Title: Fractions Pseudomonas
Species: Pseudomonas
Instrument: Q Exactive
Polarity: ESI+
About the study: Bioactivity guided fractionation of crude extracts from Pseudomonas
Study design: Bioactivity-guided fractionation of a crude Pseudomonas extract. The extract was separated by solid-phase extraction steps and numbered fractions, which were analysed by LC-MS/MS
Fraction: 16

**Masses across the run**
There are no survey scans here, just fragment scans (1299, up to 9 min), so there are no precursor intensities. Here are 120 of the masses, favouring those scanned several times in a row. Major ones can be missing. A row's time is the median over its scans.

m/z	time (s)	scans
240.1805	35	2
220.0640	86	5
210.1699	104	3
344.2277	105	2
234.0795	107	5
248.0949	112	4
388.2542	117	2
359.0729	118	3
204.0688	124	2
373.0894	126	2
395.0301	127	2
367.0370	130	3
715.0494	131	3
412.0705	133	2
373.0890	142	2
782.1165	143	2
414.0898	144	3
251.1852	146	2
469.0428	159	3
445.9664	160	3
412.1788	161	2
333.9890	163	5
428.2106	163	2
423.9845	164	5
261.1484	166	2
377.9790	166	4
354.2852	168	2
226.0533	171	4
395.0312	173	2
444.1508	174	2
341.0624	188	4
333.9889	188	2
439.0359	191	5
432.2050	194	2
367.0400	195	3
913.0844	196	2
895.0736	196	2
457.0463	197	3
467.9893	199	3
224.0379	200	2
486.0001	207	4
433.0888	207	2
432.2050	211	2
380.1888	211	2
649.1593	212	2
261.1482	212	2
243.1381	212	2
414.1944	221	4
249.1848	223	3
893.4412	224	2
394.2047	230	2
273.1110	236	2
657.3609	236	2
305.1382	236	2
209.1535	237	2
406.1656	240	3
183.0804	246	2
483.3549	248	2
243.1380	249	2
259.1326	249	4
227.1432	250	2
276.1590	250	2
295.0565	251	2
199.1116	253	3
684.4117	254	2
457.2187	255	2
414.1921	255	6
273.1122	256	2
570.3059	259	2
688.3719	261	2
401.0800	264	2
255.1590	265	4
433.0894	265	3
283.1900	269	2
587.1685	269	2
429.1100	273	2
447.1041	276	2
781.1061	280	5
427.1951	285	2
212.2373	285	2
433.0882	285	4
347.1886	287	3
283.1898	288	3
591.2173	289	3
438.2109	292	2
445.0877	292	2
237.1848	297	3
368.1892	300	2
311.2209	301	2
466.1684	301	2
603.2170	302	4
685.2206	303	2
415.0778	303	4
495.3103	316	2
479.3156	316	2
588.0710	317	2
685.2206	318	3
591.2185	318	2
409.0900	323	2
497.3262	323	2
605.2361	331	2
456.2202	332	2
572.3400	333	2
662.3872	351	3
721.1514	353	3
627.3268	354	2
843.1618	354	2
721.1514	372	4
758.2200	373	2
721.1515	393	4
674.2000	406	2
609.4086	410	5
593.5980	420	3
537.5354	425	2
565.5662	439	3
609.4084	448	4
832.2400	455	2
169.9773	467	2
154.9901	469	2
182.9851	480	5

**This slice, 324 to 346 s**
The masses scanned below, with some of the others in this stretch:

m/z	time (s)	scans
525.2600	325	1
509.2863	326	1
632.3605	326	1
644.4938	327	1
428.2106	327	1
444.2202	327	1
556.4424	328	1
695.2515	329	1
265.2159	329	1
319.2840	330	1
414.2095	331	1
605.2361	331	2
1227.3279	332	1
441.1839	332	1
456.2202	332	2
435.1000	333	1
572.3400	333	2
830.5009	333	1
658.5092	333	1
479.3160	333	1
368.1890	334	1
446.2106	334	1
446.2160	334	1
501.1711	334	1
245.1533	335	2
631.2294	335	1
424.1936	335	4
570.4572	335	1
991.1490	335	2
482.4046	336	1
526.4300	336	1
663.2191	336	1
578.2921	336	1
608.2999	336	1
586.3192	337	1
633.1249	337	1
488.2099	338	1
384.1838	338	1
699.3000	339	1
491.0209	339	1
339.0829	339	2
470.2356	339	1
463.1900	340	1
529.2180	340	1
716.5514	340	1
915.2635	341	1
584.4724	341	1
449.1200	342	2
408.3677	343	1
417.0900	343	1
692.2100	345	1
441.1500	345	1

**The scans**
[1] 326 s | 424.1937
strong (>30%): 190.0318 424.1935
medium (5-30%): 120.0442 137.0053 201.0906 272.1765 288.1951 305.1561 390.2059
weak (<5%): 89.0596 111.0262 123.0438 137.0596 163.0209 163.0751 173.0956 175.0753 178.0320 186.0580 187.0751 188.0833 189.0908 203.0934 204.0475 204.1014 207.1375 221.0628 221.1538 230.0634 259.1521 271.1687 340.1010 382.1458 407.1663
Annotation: Precursor ion composition C25H30NO3S+; no structure assigned.
Peaks:
  424.1935 = C25H30NO3S+ precursor
  390.2059 = C25H28NO3+ (loss of H2S)
  305.1561 = C18H25O2S+
  288.1951 = C18H26NO2+
  272.1765 = C18H24O2+•
  271.1687 = C18H23O2+
  230.0634 = C13H12NOS+
  207.1375 = C13H19O2+
  201.0906 = C13H13O2+
  190.0318 = C10H8NOS+
  186.0580 = C8H12NO2S+
  137.0053 = C7H5OS+
  123.0438 = C7H7O2+
  120.0442 = C7H6NO+

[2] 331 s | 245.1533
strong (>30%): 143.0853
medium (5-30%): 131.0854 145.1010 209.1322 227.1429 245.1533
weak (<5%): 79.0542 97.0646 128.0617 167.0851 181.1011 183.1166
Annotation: Ion formula C16H21O2+; adduct and structure open. Estimated probability 1.00.
Peaks:
  245.1533 = C16H21O2+ precursor
  227.1429 = C16H19O+ (loss of H2O)
  209.1322 = C16H17+ (loss of 2 H2O)
  145.1010 = C11H13+
  143.0853 = C11H11+
  131.0854 = C10H11+

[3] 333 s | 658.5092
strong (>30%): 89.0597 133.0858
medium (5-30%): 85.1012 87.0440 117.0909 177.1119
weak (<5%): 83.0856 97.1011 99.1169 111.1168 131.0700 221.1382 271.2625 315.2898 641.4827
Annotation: Tentatively C13-Alcohol-10-ethoxylate, CCCCCCCCCCCCCOCCOCCOCCOCCOCCOCCOCCOCCOCCOCCO or a related isomer (C33H68O11, [M+NH4]+). Estimated probability 0.52.
Peaks:
  315.2898 = C19H39O3+
  271.2625 = C17H35O2+
  177.1119 = C8H17O4+
  133.0858 = C6H13O3+
  117.0909 = C6H13O2+
  89.0597 = C4H9O2+
  87.0440 = C4H7O2+
  85.1012 = C6H13+
Chance of each structure for C33H68O11 [M+NH4]+:
  C13-Alcohol-10-ethoxylate, CCCCCCCCCCCCCOCCOCCOCCOCCOCCOCCOCCOCCOCCOCCO (0.41)
  CC(C)CCCCCCCCCCOCCOCCOCCOCCOCCOCCOCCOCCOCCOCCO (0.05)
  other (0.54)

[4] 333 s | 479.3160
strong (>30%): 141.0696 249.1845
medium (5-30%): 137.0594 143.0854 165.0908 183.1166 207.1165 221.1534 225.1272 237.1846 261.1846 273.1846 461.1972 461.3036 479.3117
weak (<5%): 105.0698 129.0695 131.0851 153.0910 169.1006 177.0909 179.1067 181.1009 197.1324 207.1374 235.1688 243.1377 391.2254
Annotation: Best ion formula, uncertain: C31H43O4+. Estimated probability 0.79.
Peaks:
  479.3117 = C31H43O4+ precursor
  461.3036 = C31H41O3+ (loss of H2O)
  273.1846 = C18H25O2+
  261.1846 = C17H25O2+
  249.1845 = C16H25O2+
  237.1846 = C15H25O2+
  225.1272 = C16H17O+
  221.1534 = C14H21O2+
  207.1374 = C13H19O2+
  207.1165 = C16H15+
  183.1166 = C14H15+
  165.0908 = C10H13O2+
  143.0854 = C11H11+
  141.0696 = C11H9+
  137.0594 = C8H9O2+
  105.0698 = C8H9+

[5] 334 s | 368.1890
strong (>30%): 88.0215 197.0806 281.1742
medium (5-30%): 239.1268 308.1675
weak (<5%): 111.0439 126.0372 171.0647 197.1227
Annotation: C19H30NO4S+; most likely C19H29NO4S as [M+H]+. No structure assigned. Estimated probability 0.74.
Peaks:
  308.1675 = C17H26NO2S+ (loss of C2H4O2)
  281.1742 = C16H25O4+ (loss of C3H5NS)
  239.1268 = C13H19O4+
  197.0806 = C10H13O4+
  171.0647 = C8H11O4+
  126.0372 = C6H8NS+
  111.0439 = C6H7O2+
  88.0215 = C3H6NS+
Chance of each structure:
  Propargite, C#CCOS(=O)OC1CCCCC1Oc1ccc(C(C)(C)C)cc1 as [M+NH4]+ (0.07)
  1-adamantyl 3-(2-thiomorpholin-4-ylacetyl)oxypropanoate, O=C(CN1CCSCC1)OCCC(=O)OC12CC3CC(CC(C3)C1)C2 as [M+H]+ (0.03)
  other (0.90)

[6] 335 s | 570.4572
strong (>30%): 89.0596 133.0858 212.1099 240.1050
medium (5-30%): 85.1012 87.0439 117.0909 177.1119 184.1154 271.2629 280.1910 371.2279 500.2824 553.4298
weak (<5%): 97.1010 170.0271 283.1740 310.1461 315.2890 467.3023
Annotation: Best ion formula, uncertain: C29H64NO9+. Estimated probability 0.81.
Peaks:
  553.4298 = C29H61O9+ (loss of NH3)
  371.2279 = C16H35O9+
  280.1910 = C16H26NO3+
  271.2629 = C17H35O2+
  177.1119 = C8H17O4+
  133.0858 = C6H13O3+
  117.0909 = C6H13O2+
  89.0596 = C4H9O2+
  87.0439 = C4H7O2+
  85.1012 = C6H13+

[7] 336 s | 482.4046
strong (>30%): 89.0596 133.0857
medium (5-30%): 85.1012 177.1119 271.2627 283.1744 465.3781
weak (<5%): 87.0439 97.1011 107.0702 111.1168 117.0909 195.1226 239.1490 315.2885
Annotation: C25H56NO7+; most likely C25H52O7 as [M+NH4]+. No structure assigned. Estimated probability 0.86. Class: Organooxygen compounds.
Peaks:
  465.3781 = C25H53O7+ (loss of NH3)
  283.1744 = C12H27O7+
  85.1012 = C6H13+
Chance of each structure for C25H52O7 [M+NH4]+:
  CCCCCCCCCCCCCOCCOCCOCCOCCOCCOCCO (0.27)
  CCCCCCCCCCCC(C)OCCOCCOCCOCCOCCOCCO (in silico) (0.08)
  other (0.65)

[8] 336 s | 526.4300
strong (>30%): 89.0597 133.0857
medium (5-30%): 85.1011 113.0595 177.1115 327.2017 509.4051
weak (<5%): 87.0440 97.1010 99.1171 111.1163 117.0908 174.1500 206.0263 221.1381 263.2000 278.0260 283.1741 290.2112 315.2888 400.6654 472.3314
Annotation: C27H60NO8+; most likely C27H56O8 as [M+NH4]+. No structure assigned. Estimated probability 0.96. Class: Organooxygen compounds.
Peaks:
  509.4051 = C27H57O8+ (loss of NH3)
  327.2017 = C14H31O8+
  113.0595 = C6H9O2+
  85.1011 = C6H13+
Chance of each structure for C27H56O8 [M+NH4]+:
  CCCCCCCCCCCCCOCCOCCOCCOCCOCCOCCOCCO (0.19)
  CCCCCCCCCCCC(C)OCCOCCOCCOCCOCCOCCOCCO (in silico) (0.10)
  other (0.71)

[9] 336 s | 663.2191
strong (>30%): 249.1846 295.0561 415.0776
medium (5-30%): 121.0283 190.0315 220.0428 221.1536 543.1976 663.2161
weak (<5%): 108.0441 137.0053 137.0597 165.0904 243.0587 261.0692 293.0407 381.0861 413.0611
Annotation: Tentative formulas, best first: C35H39N2O7S2+, score 0.23. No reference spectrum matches.

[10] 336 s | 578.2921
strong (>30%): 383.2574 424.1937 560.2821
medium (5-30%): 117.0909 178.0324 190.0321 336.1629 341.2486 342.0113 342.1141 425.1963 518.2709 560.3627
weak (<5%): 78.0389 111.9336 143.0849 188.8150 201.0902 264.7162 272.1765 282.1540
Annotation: Losses from the precursor: H2O to 560.2821, C2H4O2 to 518.2709. Low-mass fragments fit 117.0909 C6H13O2+. Formula: undetermined. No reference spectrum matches.

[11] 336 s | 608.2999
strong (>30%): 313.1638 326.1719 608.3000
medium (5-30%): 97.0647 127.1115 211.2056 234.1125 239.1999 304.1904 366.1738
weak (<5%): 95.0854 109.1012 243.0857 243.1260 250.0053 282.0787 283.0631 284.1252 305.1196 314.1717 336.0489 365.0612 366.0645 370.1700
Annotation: Low-mass fragments fit 127.1115 C8H15O+, 97.0647 C6H9O+. Formula: undetermined. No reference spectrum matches.

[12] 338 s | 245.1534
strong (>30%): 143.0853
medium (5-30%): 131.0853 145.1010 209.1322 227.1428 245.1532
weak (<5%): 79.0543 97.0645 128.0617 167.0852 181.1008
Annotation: Ion formula C16H21O2+; adduct and structure open. Estimated probability 1.00.
Peaks:
  245.1532 = C16H21O2+ precursor
  227.1428 = C16H19O+ (loss of H2O)
  209.1322 = C16H17+ (loss of 2 H2O)
  145.1010 = C11H13+
  143.0853 = C11H11+
  131.0853 = C10H11+

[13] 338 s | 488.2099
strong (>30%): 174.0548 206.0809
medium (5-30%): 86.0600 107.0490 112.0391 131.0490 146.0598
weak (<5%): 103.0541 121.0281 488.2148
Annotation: Tentative formulas, best first: C26H34NO6S+, score 0.58; C20H35NNaO11+, score 0.33; C29H31ClN3O2+, score 0.09. Under C26H34NO6S+: fragments: 206.0809 C11H12NO3+, 174.0548 C10H8NO2+, 146.0598 C9H8NO+, 131.0490 C9H7O+, 112.0391 C5H6NO2+, 107.0490 C7H7O+, 103.0541 C8H7+, 86.0600 C4H8NO+. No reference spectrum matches.

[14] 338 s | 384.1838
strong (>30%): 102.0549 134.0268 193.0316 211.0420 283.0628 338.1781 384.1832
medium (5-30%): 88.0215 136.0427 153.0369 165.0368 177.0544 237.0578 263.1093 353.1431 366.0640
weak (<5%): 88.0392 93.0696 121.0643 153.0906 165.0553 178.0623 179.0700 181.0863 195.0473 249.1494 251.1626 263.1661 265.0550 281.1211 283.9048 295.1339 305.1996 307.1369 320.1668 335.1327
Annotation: Best ion formula, uncertain: C19H30NO5S+. Estimated probability 0.65.
Peaks:
  384.1832 = C19H30NO5S+ precursor
  338.1781 = C18H28NO3S+ (loss of CH2O2)
  283.0628 = C13H15O5S+
  263.1093 = C15H19O2S+
  237.0578 = C12H13O3S+
  211.0420 = C10H11O3S+
  193.0316 = C10H9O2S+
  179.0700 = C10H11O3+
  177.0544 = C10H9O3+
  165.0368 = C9H9OS+
  153.0369 = C8H9OS+
  136.0427 = C4H10NO2S+
  134.0268 = C4H8NO2S+
  102.0549 = C4H8NO2+
  88.0215 = C3H6NS+

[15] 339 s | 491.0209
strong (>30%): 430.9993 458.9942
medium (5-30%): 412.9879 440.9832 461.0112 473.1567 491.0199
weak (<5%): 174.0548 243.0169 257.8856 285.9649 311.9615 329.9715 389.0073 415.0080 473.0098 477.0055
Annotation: Losses from the precursor: CH2O to 461.0112, CH4O to 458.9942, C2H4O2 to 430.9993. Formula: undetermined. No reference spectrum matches.

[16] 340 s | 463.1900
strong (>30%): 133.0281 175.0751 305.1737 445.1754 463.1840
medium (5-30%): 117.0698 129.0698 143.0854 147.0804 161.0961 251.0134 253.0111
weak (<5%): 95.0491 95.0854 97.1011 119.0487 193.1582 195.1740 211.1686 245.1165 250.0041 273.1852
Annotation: Low-mass fragments fit 143.0854 C11H11+, 129.0698 C10H9+, 117.0698 C9H9+. Formula: undetermined. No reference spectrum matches.

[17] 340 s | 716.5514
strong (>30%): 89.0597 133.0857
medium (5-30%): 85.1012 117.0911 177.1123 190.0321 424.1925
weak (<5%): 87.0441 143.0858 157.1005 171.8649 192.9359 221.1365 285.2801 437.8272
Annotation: Tentatively CCCCCCCCCCCCCCOCCOCCOCCOCCOCCOCCOCCOCCOCCOCCOCCO or a related isomer (C36H74O12, [M+NH4]+). Estimated probability 0.67. Class: Organooxygen compounds.
Peaks:
  177.1123 = C8H17O4+
  143.0858 = C11H11+
  133.0857 = C6H13O3+
  117.0911 = C6H13O2+
  89.0597 = C4H9O2+
  87.0441 = C4H7O2+
  85.1012 = C6H13+

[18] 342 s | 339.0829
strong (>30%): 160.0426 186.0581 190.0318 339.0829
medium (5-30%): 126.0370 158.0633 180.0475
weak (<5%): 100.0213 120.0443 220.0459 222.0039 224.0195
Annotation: C15H18N2O3S2, [M+H]+: Pyochelin Methyl Ester or an isomer (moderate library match). COC(=O)C1CSC(C2CSC(c3ccccc3O)=N2)N1C. Compound class: Carboxylic acids and derivatives.
Peaks:
  339.0829 = C15H19N2O3S2+ precursor
  222.0039 = C10H8NOS2+
  190.0318 = C10H8NOS+
  186.0581 = C8H12NO2S+
  180.0475 = C9H10NOS+
  160.0426 = C6H10NO2S+
  158.0633 = C7H12NOS+
  126.0370 = C6H8NS+
  120.0443 = C7H6NO+
  100.0213 = C4H6NS+

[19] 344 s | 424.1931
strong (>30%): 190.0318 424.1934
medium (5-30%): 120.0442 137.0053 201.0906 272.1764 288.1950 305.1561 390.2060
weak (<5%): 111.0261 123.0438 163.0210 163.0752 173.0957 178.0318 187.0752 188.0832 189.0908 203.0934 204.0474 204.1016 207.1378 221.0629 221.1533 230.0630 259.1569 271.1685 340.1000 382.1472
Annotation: Losses from the precursor: H2S to 390.2060. Tentative formulas, best first: C25H30NO3S+, score 0.52. Top candidate: [M+H]+ of C25H29NO3S. Under C25H30NO3S+: assigned product ions: 390.2060 C25H28NO3+, 305.1561 C18H25O2S+, 288.1950 C18H26NO2+, 271.1685 C18H23O2+, 207.1378 C13H19O2+, 201.0906 C13H13O2+, 190.0318 C10H8NOS+, 137.0053 C7H5OS+, 123.0438 C7H7O2+, 120.0442 C7H6NO+. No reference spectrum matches.

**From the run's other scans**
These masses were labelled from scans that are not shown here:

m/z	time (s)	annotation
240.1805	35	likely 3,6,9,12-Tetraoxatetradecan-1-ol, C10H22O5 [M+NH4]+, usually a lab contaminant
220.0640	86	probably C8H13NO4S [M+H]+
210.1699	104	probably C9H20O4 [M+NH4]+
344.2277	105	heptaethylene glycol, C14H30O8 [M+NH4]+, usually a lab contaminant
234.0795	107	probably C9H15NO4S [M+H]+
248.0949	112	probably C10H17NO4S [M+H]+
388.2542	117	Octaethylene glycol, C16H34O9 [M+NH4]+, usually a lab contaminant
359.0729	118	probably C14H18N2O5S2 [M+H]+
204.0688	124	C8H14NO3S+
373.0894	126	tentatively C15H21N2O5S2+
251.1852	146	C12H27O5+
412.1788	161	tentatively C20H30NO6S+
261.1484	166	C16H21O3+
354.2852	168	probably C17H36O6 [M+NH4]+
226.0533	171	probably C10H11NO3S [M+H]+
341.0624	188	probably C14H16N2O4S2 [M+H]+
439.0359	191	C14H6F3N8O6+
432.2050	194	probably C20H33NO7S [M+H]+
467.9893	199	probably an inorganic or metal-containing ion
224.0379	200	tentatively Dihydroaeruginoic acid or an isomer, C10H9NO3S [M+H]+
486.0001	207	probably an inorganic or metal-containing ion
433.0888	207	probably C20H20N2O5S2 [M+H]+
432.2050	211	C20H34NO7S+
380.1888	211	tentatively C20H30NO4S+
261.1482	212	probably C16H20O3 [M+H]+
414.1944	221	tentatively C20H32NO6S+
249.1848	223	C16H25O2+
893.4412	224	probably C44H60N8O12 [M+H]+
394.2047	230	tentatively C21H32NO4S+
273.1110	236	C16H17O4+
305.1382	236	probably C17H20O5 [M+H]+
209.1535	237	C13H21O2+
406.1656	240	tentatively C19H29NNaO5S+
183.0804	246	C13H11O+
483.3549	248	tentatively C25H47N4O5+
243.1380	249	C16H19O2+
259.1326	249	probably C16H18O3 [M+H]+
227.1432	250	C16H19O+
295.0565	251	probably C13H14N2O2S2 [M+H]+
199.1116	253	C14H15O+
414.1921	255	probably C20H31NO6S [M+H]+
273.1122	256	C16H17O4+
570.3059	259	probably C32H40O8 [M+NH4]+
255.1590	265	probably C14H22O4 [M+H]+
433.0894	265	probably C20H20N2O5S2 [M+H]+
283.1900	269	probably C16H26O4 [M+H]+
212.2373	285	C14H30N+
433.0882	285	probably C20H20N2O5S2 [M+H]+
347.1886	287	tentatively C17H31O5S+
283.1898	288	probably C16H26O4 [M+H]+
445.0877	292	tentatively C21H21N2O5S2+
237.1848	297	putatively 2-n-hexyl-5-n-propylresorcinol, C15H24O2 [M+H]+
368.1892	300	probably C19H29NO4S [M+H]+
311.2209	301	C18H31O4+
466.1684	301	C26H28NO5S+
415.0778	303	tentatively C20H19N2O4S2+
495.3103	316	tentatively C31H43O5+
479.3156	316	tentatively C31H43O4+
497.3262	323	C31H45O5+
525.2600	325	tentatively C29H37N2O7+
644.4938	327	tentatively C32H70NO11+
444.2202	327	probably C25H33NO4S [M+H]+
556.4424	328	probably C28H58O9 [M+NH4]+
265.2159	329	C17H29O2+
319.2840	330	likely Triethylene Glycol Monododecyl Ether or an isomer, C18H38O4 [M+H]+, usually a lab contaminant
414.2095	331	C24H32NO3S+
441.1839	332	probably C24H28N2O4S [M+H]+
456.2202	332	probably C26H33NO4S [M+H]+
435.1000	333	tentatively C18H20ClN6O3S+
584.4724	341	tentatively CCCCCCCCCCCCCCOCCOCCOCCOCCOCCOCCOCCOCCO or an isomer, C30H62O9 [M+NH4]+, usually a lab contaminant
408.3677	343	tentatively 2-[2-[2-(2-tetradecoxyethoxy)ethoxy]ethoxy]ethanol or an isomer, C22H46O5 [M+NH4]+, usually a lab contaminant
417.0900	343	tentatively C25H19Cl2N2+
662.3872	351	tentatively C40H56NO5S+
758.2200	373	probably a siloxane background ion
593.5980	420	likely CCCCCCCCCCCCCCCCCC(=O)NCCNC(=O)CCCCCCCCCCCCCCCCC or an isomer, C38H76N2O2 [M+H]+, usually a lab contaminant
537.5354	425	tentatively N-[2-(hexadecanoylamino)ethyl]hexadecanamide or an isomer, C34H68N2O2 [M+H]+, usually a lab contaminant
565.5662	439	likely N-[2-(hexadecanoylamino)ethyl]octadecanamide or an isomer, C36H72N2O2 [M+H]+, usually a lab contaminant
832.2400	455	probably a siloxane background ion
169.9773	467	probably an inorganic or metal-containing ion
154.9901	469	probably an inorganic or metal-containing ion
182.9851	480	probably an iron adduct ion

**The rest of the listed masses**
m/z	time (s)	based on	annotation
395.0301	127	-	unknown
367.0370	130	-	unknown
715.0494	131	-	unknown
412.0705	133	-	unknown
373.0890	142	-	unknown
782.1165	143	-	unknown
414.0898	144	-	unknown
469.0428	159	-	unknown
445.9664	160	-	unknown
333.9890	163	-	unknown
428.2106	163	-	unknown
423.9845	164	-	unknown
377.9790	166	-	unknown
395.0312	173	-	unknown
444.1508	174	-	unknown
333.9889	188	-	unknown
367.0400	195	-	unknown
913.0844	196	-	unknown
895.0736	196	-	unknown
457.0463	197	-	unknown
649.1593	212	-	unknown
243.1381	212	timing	probably [M+H-H2O]+ of the molecule that gives 261.1482 (C16H20O3)
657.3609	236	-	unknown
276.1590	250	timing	probably [M+NH4]+ of the molecule that gives 259.1326 (C16H18O3)
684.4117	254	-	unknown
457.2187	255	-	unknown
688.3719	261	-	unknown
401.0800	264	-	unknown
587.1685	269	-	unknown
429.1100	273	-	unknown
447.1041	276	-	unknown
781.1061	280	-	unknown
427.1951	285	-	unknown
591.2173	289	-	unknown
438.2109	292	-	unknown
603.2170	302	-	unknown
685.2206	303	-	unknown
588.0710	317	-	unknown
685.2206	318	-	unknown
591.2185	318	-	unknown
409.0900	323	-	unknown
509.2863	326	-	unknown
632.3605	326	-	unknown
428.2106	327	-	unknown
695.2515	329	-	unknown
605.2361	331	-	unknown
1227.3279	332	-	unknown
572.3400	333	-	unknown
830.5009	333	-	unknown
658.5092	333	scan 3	tentatively C13-Alcohol-10-ethoxylate or an isomer, C33H68O11 [M+NH4]+, usually a lab contaminant
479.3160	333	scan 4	tentatively C31H43O4+
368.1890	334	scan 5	probably C19H29NO4S [M+H]+
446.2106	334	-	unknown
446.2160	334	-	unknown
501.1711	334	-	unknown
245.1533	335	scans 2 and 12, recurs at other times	C16H21O2+ (perhaps background, or a peak's tail)
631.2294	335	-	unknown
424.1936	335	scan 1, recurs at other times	C25H30NO3S+ (perhaps background, or a peak's tail)
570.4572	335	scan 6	tentatively C29H64NO9+
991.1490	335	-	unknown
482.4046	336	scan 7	probably C25H52O7 [M+NH4]+
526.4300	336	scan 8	probably C27H56O8 [M+NH4]+
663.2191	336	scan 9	unknown
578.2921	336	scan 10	unknown
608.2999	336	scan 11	unknown
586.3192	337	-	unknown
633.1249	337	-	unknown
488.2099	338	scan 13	unknown
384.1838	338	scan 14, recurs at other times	tentatively C19H30NO5S+ (perhaps background, or a peak's tail)
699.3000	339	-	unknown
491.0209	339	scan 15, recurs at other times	unknown (perhaps background, or a peak's tail)
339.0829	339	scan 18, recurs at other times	tentatively Pyochelin Methyl Ester or an isomer, C15H18N2O3S2 [M+H]+ (perhaps background, or a peak's tail)
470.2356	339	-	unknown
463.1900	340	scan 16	unknown
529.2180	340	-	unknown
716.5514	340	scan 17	tentatively CCCCCCCCCCCCCCOCCOCCOCCOCCOCCOCCOCCOCCOCCOCCOCCO or an isomer, C36H74O12 [M+NH4]+, usually a lab contaminant
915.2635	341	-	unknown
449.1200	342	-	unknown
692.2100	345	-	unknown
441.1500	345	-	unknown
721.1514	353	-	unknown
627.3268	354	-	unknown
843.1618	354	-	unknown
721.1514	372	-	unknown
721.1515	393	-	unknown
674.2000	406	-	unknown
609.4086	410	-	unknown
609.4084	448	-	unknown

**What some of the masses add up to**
- At 212 s, 2 masses probably come from one molecule, C16H20O3: 261.1482 [M+H]+ and 243.1381 [M+H-H2O]+.
- At 249 s, 2 masses probably come from one molecule, C16H18O3: 259.1326 [M+H]+ and 276.1590 [M+NH4]+.